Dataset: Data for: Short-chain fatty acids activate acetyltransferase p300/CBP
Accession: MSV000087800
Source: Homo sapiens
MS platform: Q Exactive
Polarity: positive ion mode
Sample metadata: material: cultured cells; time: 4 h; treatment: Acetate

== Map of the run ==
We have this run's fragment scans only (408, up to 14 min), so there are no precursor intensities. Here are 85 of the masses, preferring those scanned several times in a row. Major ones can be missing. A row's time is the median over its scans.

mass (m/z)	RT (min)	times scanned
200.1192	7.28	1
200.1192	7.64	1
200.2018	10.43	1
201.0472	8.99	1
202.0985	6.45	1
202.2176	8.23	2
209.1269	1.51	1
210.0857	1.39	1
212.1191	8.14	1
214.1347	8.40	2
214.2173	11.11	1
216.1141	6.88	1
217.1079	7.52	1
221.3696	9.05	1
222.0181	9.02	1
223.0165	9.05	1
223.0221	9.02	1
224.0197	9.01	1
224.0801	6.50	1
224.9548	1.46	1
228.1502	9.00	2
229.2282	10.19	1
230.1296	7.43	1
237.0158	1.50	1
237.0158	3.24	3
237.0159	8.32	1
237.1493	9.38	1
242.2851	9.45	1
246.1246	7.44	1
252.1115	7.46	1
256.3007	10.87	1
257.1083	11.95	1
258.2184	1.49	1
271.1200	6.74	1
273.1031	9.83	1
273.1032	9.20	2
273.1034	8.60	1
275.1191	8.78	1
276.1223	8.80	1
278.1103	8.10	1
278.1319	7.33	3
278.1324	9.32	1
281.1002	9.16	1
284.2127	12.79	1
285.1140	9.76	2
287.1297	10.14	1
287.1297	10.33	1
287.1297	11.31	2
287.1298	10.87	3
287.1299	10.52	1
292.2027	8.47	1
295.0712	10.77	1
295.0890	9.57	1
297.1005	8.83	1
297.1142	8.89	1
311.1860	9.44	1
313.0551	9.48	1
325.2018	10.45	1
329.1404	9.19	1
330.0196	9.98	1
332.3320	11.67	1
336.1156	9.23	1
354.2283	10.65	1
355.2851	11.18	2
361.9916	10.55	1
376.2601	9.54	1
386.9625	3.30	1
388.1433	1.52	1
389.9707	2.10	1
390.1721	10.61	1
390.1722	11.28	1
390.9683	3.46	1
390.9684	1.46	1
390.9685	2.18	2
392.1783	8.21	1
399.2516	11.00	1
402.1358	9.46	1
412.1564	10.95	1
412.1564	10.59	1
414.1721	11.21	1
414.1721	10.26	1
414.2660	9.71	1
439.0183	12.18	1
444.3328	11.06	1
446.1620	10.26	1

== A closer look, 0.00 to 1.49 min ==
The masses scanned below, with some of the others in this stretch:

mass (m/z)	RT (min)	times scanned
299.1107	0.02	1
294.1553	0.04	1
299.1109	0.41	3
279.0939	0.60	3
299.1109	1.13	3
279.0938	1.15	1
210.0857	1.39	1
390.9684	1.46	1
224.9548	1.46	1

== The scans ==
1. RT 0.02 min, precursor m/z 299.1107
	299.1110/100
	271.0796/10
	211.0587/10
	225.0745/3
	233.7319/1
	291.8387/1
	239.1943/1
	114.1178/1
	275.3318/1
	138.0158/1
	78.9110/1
Precursor loses C2H4 to 271.0796. Assigned product ions: 271.0796 C10H16NaO7+, 225.0745 C9H14NaO5+, 211.0587 C8H12NaO5+. Likely Triethyl citrate, CCOC(=O)CC(O)(CC(=O)OCC)C(=O)OCC (C12H20O7, [M+Na]+). (p = 0.90). Class: Carboxylic acids and derivatives.
Ranked candidates for C12H20O7 [M+Na]+:
- Triethyl citrate, CCOC(=O)CC(O)(CC(=O)OCC)C(=O)OCC, p=90%
- something else, p=10%

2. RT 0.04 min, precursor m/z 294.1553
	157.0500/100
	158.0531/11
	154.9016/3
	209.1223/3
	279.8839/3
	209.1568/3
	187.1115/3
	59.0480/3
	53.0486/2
Likely Triethyl citrate, CCOC(=O)CC(O)(CC(=O)OCC)C(=O)OCC (C12H20O7, [M+NH4]+). (p = 0.86). Class: Carboxylic acids and derivatives.
Ranked candidates for C12H20O7 [M+NH4]+:
- Triethyl citrate, CCOC(=O)CC(O)(CC(=O)OCC)C(=O)OCC, p=86%
- something else, p=14%

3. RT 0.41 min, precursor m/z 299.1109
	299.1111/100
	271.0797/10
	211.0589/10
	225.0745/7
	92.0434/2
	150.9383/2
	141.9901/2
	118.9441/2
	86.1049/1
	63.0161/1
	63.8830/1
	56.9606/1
Precursor loses C2H4 to 271.0797. Likely Triethyl citrate, CCOC(=O)CC(O)(CC(=O)OCC)C(=O)OCC (C12H20O7, [M+Na]+). (p = 0.89). Class: Carboxylic acids and derivatives.
Ranked candidates for C12H20O7 [M+Na]+:
- Triethyl citrate, CCOC(=O)CC(O)(CC(=O)OCC)C(=O)OCC, p=89%
- something else, p=11%

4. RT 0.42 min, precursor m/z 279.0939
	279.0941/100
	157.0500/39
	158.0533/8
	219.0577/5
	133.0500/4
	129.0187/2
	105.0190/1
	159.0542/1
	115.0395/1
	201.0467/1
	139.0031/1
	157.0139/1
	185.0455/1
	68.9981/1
Best ion formula, uncertain: C18H16OP+.

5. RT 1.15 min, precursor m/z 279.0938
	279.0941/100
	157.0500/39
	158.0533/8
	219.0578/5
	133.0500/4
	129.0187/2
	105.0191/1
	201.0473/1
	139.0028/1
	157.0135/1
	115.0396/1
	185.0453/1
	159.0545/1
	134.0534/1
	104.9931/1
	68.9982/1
Best ion formula, uncertain: C18H16OP+.

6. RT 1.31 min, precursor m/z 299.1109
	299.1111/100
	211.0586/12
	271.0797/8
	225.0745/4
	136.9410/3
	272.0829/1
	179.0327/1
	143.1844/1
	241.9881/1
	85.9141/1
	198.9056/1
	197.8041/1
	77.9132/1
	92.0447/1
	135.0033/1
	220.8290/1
Precursor loses C2H4 to 271.0797. Tentatively Triethyl citrate, CCOC(=O)CC(O)(CC(=O)OCC)C(=O)OCC (C12H20O7, [M+Na]+). (p = 0.56). Class: Carboxylic acids and derivatives. This scan alone may not settle the call.
Ranked candidates for C12H20O7 [M+Na]+:
- Triethyl citrate, CCOC(=O)CC(O)(CC(=O)OCC)C(=O)OCC, p=56%
- CCCOC(=O)CC(O)(CC(=O)OCCC)C(=O)O, p=3%
- something else, p=41%

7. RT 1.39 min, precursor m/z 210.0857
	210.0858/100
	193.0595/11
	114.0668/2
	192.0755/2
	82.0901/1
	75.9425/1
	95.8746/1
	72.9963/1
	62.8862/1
Precursor loses NH3 to 193.0595, H2O to 192.0755. Formula candidates: C7H13N3NaO3+, score 0.50. If right, neutral C7H13N3O3, [M+Na]+. Under C7H13N3NaO3+: fragments: 193.0595 C7H10N2NaO3+, 192.0755 C7H11N3NaO2+, 114.0668 C4H8N3O+.

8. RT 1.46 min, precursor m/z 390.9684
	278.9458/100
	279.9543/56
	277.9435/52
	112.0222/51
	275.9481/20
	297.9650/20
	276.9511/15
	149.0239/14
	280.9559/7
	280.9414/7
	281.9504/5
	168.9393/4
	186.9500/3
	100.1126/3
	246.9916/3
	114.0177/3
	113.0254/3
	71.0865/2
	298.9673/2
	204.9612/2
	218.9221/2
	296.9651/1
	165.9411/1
Likely inorganic or metal-containing ion. (p = 0.80)

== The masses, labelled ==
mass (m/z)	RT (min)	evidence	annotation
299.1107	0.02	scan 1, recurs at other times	likely Triethyl citrate, C12H20O7 [M+Na]+, usually a lab contaminant (perhaps background, or a peak's tail)
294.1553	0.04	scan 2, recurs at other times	likely Triethyl citrate, C12H20O7 [M+NH4]+, usually a lab contaminant (perhaps background, or a peak's tail)
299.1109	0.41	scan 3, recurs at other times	likely Triethyl citrate, C12H20O7 [M+Na]+, usually a lab contaminant (perhaps background, or a peak's tail)
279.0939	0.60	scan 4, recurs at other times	tentatively C18H16OP+ (perhaps background, or a peak's tail)
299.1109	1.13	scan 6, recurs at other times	tentatively Triethyl citrate, C12H20O7 [M+Na]+, usually a lab contaminant (perhaps background, or a peak's tail)
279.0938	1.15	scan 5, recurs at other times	tentatively C18H16OP+ (perhaps background, or a peak's tail)
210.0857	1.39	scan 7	not assigned
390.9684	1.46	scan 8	probably an inorganic or metal-containing ion
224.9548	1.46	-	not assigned